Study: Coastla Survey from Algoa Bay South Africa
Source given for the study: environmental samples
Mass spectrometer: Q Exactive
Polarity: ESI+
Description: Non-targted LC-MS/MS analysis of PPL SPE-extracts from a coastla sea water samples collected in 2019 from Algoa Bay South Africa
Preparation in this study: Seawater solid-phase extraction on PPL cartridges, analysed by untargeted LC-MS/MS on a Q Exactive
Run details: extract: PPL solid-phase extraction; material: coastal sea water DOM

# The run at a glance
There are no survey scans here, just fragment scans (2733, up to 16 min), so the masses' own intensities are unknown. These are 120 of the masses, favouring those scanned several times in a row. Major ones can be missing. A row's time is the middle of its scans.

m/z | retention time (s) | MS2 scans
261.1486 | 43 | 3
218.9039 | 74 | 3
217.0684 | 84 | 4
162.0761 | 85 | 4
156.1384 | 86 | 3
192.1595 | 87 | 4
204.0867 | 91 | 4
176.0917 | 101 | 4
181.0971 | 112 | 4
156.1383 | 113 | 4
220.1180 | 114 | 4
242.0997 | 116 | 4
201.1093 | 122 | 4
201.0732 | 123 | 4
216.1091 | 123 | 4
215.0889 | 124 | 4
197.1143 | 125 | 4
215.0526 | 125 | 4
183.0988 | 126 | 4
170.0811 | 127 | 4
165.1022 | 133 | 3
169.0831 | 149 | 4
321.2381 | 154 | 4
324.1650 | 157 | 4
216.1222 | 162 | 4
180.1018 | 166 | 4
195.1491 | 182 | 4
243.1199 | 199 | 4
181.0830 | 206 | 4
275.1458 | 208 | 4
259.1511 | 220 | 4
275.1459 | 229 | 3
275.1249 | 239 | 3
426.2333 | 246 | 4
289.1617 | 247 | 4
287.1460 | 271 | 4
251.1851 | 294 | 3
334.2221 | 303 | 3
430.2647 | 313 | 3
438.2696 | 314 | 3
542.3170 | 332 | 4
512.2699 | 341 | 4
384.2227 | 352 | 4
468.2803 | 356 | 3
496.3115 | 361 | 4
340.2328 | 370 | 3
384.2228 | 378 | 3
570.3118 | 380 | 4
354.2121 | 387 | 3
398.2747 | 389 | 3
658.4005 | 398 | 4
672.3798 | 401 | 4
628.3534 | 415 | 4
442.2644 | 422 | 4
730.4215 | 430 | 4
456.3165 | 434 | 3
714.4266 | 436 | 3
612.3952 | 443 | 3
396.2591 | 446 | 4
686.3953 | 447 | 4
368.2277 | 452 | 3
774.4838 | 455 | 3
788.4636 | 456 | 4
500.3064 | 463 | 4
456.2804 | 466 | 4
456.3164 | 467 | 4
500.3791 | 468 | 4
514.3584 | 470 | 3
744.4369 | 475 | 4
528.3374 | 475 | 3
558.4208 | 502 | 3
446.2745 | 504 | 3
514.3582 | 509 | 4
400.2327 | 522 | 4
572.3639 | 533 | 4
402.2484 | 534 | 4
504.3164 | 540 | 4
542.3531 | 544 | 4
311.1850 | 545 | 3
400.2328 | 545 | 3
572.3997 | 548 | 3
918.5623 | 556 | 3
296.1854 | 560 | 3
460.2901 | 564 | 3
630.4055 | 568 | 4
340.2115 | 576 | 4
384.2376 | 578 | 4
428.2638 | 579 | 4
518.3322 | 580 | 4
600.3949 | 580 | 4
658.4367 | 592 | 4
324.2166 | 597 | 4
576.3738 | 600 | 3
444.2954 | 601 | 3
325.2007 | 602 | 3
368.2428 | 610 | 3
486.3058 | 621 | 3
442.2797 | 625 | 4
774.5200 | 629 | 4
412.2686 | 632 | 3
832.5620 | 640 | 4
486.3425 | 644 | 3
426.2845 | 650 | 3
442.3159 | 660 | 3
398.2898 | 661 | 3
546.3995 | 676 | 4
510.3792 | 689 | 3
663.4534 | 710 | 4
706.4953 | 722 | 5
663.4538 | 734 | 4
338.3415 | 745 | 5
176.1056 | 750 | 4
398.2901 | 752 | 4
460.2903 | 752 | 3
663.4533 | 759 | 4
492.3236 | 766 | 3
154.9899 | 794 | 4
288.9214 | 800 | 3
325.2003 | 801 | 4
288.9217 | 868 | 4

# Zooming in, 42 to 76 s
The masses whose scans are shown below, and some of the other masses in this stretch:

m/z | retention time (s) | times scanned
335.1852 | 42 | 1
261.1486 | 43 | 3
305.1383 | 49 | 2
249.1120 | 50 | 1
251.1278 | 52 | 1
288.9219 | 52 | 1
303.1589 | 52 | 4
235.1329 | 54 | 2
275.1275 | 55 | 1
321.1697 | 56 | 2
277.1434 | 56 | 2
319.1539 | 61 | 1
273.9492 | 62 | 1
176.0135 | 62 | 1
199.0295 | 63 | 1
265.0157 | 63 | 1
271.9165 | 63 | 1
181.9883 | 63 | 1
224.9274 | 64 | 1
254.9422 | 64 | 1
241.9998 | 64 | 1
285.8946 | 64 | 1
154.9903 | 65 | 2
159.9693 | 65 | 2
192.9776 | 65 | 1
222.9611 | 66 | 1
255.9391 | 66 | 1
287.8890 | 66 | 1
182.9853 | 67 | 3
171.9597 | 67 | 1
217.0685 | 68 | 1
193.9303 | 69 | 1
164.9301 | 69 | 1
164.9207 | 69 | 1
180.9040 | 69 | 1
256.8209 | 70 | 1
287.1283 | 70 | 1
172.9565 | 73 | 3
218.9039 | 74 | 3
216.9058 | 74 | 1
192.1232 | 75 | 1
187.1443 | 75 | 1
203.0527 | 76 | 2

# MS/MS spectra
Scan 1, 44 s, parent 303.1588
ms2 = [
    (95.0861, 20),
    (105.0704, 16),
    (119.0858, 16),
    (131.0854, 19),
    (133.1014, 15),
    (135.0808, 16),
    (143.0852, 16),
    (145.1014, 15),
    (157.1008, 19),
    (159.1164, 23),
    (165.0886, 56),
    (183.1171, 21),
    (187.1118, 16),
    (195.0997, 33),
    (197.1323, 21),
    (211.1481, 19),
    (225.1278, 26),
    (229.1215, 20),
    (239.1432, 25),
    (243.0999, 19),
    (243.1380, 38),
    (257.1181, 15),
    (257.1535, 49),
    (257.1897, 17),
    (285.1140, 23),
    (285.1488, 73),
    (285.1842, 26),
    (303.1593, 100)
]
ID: The ion is C18H23O4+. Estimated probability 1.00.
Peak assignments: m/z 95.0861 C7H11+; m/z 105.0704 C8H9+; m/z 119.0858 C9H11+; m/z 131.0854 C10H11+; m/z 133.1014 C10H13+; m/z 135.0808 C9H11O+; m/z 143.0852 C11H11+; m/z 145.1014 C11H13+; m/z 157.1008 C12H13+; m/z 159.1164 C12H15+; m/z 183.1171 C14H15+; m/z 187.1118 C13H15O+; m/z 197.1323 C15H17+; m/z 211.1481 C16H19+ (loss of C2H4O4); m/z 225.1278 C16H17O+ (loss of C2H6O3); m/z 229.1215 C15H17O2+ (loss of C3H6O2); m/z 239.1432 C17H19O+ (loss of CH2O2 + H2O); m/z 243.1380 C16H19O2+ (loss of C2H4O2); m/z 257.1181 C16H17O3+ (loss of C2H6O); m/z 257.1535 C17H21O2+ (loss of CH2O2); m/z 285.1488 C18H21O3+ (loss of H2O); m/z 303.1593 precursor

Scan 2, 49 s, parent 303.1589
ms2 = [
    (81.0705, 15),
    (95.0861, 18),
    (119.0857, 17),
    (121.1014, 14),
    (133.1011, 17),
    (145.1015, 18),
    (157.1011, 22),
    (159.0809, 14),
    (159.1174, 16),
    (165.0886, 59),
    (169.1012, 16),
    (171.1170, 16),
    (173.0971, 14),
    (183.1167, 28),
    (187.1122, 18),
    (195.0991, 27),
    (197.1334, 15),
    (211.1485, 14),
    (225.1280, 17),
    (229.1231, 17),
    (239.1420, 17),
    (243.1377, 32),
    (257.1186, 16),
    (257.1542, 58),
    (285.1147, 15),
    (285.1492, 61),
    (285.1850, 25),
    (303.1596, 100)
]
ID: The ion is C18H23O4+. Estimated probability 1.00.
Peak assignments: m/z 81.0705 C6H9+; m/z 95.0861 C7H11+; m/z 119.0857 C9H11+; m/z 121.1014 C9H13+; m/z 133.1011 C10H13+; m/z 145.1015 C11H13+; m/z 157.1011 C12H13+; m/z 159.0809 C11H11O+; m/z 159.1174 C12H15+; m/z 169.1012 C13H13+; m/z 171.1170 C13H15+; m/z 173.0971 C12H13O+; m/z 183.1167 C14H15+; m/z 187.1122 C13H15O+; m/z 197.1334 C15H17+; m/z 211.1485 C16H19+ (loss of C2H4O4); m/z 225.1280 C16H17O+ (loss of C2H6O3); m/z 229.1231 C15H17O2+ (loss of C3H6O2); m/z 243.1377 C16H19O2+ (loss of C2H4O2); m/z 257.1542 C17H21O2+ (loss of CH2O2); m/z 285.1492 C18H21O3+ (loss of H2O); m/z 303.1596 precursor

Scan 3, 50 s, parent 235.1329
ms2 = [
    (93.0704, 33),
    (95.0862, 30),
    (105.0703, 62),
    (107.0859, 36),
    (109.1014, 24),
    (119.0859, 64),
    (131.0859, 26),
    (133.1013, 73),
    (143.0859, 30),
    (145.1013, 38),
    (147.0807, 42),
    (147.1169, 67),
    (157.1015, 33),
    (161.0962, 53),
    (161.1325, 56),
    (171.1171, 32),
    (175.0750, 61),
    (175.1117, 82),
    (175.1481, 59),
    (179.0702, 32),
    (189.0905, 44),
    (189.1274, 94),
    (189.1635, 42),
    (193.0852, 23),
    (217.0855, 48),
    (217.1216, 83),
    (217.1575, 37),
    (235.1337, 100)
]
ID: Level 3: related to the [M+H]+ ion of Alloalantolactone, C=C1C(=O)OC2CC3(C)CCCC(C)=C3CC12, with +O -CH2 (+1.9793 Da). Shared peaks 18, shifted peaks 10. Ion C14H19O3+, neutral C14H18O3. Treat the relationship as a lead only.
Peak assignments: m/z 93.0704 C7H9+; m/z 95.0862 C7H11+; m/z 105.0703 C8H9+; m/z 107.0859 C8H11+; m/z 109.1014 C8H13+; m/z 119.0859 C9H11+; m/z 131.0859 C10H11+; m/z 133.1013 C10H13+; m/z 143.0859 C11H11+ (loss of C3H8O3); m/z 145.1013 C11H13+ (loss of C3H6O3); m/z 147.0807 C10H11O+ (loss of C4H8O2); m/z 147.1169 C11H15+ (loss of C3H4O3); m/z 157.1015 C12H13+ (loss of C2H6O3); m/z 161.0962 C11H13O+ (loss of C3H6O2); m/z 161.1325 C12H17+ (loss of C2H2O3); m/z 175.0750 C11H11O2+ (loss of C3H8O); m/z 179.0702 C10H11O3+ (loss of C4H8); m/z 189.0905 C12H13O2+ (loss of C2H6O); m/z 189.1274 C13H17O+ (loss of CH2O2); m/z 217.1216 C14H17O2+ (loss of H2O); m/z 235.1337 precursor

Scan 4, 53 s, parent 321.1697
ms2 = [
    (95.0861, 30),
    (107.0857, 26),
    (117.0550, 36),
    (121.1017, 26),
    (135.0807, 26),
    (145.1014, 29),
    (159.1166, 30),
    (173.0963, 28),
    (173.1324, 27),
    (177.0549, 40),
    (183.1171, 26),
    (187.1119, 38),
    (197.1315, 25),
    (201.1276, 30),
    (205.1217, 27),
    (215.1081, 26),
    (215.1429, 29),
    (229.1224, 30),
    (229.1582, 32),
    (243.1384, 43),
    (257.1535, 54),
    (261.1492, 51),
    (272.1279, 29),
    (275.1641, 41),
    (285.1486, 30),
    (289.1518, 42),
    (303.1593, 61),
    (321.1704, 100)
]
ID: The ion is C18H25O5+. Estimated probability 0.99.
Peak assignments: m/z 95.0861 C7H11+; m/z 107.0857 C8H11+; m/z 117.0550 C5H9O3+; m/z 121.1017 C9H13+; m/z 135.0807 C9H11O+; m/z 145.1014 C11H13+; m/z 159.1166 C12H15+; m/z 173.0963 C12H13O+; m/z 173.1324 C13H17+; m/z 177.0549 C10H9O3+; m/z 183.1171 C14H15+; m/z 187.1119 C13H15O+; m/z 201.1276 C14H17O+; m/z 205.1217 C13H17O2+; m/z 215.1429 C15H19O+; m/z 229.1224 C15H17O2+ (loss of C3H8O3); m/z 229.1582 C16H21O+ (loss of C2H4O4); m/z 243.1384 C16H19O2+ (loss of C2H6O3); m/z 257.1535 C17H21O2+ (loss of CH2O2 + H2O); m/z 261.1492 C16H21O3+ (loss of C2H4O2); m/z 275.1641 C17H23O3+ (loss of CH2O2); m/z 285.1486 C18H21O3+ (loss of 2 H2O); m/z 303.1593 C18H23O4+ (loss of H2O); m/z 321.1704 precursor

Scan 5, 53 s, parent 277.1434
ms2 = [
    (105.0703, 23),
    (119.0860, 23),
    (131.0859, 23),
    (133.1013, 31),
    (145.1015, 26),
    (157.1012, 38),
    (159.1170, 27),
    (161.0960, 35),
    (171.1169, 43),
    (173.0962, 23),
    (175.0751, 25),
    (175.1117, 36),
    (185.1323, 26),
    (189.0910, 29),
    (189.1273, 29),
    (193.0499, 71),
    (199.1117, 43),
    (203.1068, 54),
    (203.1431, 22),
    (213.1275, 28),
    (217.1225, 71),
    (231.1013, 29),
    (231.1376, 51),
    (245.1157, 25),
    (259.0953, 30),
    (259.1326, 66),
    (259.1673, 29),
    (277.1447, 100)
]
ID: The ion is C16H21O4+. Estimated probability 1.00.
Peak assignments: m/z 105.0703 C8H9+; m/z 119.0860 C9H11+; m/z 131.0859 C10H11+; m/z 133.1013 C10H13+; m/z 145.1015 C11H13+; m/z 157.1012 C12H13+; m/z 159.1170 C12H15+; m/z 161.0960 C11H13O+; m/z 171.1169 C13H15+; m/z 173.0962 C12H13O+; m/z 175.0751 C11H11O2+; m/z 175.1117 C12H15O+; m/z 185.1323 C14H17+ (loss of C2H4O4); m/z 189.0910 C12H13O2+ (loss of C4H8O2); m/z 189.1273 C13H17O+ (loss of C3H4O3); m/z 193.0499 C10H9O4+ (loss of C6H12); m/z 199.1117 C14H15O+ (loss of C2H6O3); m/z 203.1068 C13H15O2+ (loss of C3H6O2); m/z 203.1431 C14H19O+ (loss of C2H2O3); m/z 213.1275 C15H17O+ (loss of CH2O2 + H2O); m/z 217.1225 C14H17O2+ (loss of C2H4O2); m/z 231.1013 C14H15O3+ (loss of C2H6O); m/z 231.1376 C15H19O2+ (loss of CH2O2); m/z 259.1326 C16H19O3+ (loss of H2O); m/z 277.1447 precursor

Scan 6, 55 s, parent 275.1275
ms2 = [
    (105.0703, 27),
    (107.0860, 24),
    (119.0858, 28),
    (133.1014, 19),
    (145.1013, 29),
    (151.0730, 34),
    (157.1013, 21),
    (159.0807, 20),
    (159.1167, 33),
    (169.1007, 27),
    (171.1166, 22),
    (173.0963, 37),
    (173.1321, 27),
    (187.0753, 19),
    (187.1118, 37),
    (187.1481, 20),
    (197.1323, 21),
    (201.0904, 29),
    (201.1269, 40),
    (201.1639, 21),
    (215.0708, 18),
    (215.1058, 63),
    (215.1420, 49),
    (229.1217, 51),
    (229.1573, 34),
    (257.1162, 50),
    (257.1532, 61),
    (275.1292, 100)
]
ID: The ion is C16H19O4+. Estimated probability 0.98.
Peak assignments: m/z 105.0703 C8H9+; m/z 107.0860 C8H11+; m/z 119.0858 C9H11+; m/z 133.1014 C10H13+; m/z 145.1013 C11H13+; m/z 157.1013 C12H13+; m/z 159.0807 C11H11O+; m/z 159.1167 C12H15+; m/z 169.1007 C13H13+; m/z 171.1166 C13H15+; m/z 173.0963 C12H13O+; m/z 173.1321 C13H17+; m/z 187.0753 C12H11O2+ (loss of C4H8O2); m/z 187.1118 C13H15O+ (loss of C3H4O3); m/z 187.1481 C14H19+ (loss of C2O4); m/z 197.1323 C15H17+ (loss of CH2O4); m/z 201.0904 C13H13O2+ (loss of C3H6O2); m/z 201.1269 C14H17O+ (loss of C2H2O3); m/z 215.0708 C13H11O3+ (loss of C3H8O); m/z 215.1058 C14H15O2+ (loss of C2H4O2); m/z 229.1217 C15H17O2+ (loss of CH2O2); m/z 275.1292 precursor

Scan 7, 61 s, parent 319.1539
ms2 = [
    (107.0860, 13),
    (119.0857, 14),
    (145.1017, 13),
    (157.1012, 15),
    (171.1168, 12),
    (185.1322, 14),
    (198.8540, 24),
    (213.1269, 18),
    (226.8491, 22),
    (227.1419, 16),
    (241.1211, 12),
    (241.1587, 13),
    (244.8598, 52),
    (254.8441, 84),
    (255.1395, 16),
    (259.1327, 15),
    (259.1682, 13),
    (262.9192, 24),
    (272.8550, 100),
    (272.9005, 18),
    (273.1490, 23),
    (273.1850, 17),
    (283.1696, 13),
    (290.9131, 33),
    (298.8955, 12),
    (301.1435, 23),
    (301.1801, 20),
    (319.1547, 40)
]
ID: Tentative composition C18H23O5+. This spectrum alone may not be enough to confirm it. Some main peaks are unassigned, so the spectrum may be mixed.

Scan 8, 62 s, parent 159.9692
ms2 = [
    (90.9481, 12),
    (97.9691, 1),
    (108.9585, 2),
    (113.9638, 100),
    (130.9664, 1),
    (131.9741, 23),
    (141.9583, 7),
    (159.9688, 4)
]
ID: Likely inorganic or metal-containing ion. Estimated probability 0.80.

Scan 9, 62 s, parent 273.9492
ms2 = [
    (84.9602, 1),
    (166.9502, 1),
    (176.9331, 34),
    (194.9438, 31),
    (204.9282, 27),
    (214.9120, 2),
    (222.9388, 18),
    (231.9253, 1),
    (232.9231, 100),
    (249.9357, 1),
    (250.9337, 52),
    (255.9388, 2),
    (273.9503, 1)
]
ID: Likely inorganic or metal-containing ion. Estimated probability 0.80.

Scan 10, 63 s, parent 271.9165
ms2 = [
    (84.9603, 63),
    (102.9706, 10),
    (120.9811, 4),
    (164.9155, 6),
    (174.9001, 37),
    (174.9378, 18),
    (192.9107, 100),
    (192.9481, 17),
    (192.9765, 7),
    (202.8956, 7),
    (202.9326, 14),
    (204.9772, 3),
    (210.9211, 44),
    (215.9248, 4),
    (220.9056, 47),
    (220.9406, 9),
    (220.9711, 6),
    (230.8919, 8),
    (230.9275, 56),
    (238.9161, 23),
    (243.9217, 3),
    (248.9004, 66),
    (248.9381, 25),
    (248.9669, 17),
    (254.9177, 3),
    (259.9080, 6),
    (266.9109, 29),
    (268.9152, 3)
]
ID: Likely inorganic or metal-containing ion. Estimated probability 0.80.

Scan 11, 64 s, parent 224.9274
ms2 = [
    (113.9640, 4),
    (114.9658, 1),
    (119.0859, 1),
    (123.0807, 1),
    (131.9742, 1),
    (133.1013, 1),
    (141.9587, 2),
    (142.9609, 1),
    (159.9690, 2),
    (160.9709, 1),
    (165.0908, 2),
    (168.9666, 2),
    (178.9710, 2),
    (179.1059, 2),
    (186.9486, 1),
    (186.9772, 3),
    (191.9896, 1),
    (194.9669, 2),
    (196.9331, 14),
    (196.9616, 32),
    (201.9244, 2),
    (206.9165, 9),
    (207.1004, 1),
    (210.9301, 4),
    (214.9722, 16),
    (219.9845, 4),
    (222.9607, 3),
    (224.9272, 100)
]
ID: Likely inorganic or metal-containing ion. Estimated probability 0.80.

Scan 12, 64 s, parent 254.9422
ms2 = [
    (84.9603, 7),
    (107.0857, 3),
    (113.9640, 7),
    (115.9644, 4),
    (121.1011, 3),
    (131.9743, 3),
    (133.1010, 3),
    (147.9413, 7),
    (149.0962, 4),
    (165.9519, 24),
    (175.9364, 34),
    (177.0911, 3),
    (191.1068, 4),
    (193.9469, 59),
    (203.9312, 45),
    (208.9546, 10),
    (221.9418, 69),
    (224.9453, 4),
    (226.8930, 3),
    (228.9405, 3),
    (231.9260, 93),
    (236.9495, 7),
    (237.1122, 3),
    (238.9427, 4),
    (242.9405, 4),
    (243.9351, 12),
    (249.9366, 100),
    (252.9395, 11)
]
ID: Likely inorganic or metal-containing ion. Estimated probability 0.80.

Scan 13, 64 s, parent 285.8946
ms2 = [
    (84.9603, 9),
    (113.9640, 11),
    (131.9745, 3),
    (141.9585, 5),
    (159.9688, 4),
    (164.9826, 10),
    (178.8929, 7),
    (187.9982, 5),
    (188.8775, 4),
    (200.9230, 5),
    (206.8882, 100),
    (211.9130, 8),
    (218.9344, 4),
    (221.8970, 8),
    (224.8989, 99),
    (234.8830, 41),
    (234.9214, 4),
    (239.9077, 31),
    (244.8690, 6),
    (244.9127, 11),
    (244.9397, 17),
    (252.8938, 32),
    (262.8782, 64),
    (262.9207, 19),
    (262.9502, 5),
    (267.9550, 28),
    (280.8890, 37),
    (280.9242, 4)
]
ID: Likely inorganic or metal-containing ion. Estimated probability 0.80.

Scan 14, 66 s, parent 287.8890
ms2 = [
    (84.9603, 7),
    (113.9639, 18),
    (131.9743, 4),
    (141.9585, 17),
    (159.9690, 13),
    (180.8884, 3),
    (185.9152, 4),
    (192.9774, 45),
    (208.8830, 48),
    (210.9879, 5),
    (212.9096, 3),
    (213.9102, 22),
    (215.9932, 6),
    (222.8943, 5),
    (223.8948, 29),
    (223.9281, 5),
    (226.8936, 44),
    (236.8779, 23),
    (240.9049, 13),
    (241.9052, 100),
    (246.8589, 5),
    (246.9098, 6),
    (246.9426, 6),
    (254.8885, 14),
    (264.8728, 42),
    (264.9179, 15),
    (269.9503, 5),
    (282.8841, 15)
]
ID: Likely inorganic or metal-containing ion. Estimated probability 0.80.

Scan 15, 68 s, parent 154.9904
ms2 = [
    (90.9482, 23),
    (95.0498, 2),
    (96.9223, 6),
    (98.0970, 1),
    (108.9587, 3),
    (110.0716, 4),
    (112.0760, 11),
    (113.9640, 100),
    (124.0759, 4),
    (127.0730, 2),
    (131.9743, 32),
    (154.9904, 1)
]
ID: Likely inorganic or metal-containing ion. Estimated probability 0.80.

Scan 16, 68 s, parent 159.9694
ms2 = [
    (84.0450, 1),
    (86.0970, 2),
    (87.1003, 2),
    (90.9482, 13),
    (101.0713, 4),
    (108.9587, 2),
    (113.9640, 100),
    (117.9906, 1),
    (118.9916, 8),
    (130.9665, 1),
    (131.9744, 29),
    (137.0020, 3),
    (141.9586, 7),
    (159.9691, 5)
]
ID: Likely inorganic or metal-containing ion. Estimated probability 0.80.

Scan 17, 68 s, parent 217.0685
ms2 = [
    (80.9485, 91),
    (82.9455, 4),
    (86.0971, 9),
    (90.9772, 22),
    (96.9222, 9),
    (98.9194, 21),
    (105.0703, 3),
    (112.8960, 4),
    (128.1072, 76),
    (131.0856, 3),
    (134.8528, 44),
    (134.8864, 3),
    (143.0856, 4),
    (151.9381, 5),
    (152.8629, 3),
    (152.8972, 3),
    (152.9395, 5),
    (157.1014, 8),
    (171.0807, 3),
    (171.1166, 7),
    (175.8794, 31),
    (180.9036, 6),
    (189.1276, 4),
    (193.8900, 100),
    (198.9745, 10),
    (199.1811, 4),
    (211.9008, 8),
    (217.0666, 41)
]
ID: Likely inorganic or metal-containing ion. A better scan would help confirm this. Estimated probability 0.78.

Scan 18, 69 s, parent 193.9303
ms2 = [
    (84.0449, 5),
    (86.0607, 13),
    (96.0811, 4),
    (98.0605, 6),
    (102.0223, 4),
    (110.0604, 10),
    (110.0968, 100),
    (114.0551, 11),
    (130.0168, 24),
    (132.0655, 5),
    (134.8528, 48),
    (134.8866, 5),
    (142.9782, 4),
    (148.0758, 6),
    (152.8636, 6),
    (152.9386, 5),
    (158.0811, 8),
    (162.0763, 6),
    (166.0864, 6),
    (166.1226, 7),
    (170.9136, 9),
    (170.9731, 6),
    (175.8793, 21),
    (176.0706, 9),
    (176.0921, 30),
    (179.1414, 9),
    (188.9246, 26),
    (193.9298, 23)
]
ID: No confident formula. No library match.

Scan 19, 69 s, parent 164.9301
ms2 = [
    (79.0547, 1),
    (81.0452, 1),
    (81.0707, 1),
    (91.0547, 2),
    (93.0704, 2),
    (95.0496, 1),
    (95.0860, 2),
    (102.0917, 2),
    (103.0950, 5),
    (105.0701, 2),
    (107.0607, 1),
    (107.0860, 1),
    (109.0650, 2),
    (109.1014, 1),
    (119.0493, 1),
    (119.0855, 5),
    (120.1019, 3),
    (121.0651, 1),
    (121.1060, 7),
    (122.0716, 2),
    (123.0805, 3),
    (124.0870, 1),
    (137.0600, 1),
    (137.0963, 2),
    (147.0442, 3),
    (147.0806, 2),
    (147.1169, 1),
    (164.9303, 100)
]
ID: No confident formula. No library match.

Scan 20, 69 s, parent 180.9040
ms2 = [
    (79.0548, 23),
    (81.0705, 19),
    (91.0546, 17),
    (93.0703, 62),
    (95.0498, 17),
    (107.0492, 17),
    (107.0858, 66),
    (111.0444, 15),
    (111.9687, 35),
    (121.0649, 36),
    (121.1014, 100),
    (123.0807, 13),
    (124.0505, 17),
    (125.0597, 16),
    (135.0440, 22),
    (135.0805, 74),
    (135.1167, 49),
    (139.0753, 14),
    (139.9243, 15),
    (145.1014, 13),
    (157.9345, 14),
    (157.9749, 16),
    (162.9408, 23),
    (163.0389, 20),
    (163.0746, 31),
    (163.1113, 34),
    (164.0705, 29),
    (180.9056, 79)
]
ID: No confident formula. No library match.

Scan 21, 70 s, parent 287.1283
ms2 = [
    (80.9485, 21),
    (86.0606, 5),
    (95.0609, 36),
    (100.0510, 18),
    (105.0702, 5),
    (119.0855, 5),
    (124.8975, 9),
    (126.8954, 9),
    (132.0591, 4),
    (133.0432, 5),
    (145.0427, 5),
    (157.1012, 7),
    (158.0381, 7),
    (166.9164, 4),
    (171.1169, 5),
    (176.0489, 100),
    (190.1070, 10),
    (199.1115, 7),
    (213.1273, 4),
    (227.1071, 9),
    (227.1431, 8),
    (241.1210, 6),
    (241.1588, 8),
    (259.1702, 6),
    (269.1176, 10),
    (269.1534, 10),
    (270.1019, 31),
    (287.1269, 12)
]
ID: Losses from the precursor: NH3 to 270.1019. Fragments with one fitting formula: 171.1169 C13H15+, 157.1012 C12H13+, 105.0702 C8H9+, 100.0510 C3H6N3O+, 95.0609 C5H7N2+. Ranked ion formulas (unconfirmed): C10H19N6O2S+, score 0.15. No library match.

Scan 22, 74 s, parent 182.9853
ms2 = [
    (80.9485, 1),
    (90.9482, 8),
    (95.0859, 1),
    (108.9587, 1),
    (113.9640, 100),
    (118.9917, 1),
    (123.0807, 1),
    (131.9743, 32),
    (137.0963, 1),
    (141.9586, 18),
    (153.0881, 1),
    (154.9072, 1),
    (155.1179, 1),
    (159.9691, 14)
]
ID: Likely inorganic or metal-containing ion. Estimated probability 0.80.

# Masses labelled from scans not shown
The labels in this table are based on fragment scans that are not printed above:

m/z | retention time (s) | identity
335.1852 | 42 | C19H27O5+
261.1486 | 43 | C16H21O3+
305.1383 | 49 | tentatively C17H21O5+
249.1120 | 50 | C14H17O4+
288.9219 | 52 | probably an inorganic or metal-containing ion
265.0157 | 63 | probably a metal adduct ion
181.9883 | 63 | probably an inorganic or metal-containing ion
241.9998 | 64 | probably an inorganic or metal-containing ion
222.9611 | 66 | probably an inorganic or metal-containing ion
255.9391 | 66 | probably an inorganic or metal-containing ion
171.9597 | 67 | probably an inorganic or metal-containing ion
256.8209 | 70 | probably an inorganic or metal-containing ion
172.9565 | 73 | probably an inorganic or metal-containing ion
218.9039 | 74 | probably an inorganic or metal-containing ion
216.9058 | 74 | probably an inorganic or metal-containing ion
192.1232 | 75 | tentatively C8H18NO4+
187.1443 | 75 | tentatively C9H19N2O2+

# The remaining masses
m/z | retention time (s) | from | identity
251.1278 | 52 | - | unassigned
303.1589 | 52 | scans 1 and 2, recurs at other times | C18H23O4+ (perhaps background, or a peak's tail)
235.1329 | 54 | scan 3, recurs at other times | probably C14H18O3 [M+H]+ (perhaps background, or a peak's tail)
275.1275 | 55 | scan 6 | C16H19O4+
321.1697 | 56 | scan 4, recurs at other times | C18H25O5+ (perhaps background, or a peak's tail)
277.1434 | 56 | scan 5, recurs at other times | C16H21O4+ (perhaps background, or a peak's tail)
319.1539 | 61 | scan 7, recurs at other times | tentatively C18H23O5+ (the spectrum may be mixed) (perhaps background, or a peak's tail)
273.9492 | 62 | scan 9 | probably an inorganic or metal-containing ion
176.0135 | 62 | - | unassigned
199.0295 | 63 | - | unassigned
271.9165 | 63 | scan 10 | probably an inorganic or metal-containing ion
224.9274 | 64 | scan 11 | probably an inorganic or metal-containing ion
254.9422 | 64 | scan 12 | probably an inorganic or metal-containing ion
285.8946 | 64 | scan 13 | probably an inorganic or metal-containing ion
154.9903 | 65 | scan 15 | probably an inorganic or metal-containing ion
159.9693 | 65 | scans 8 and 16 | probably an inorganic or metal-containing ion
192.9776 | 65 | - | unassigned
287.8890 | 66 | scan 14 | probably an inorganic or metal-containing ion
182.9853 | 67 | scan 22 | probably an inorganic or metal-containing ion
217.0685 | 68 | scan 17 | probably an inorganic or metal-containing ion
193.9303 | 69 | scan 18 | unassigned
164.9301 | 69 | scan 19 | unassigned
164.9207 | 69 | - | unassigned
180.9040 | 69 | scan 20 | unassigned
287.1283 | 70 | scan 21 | unassigned
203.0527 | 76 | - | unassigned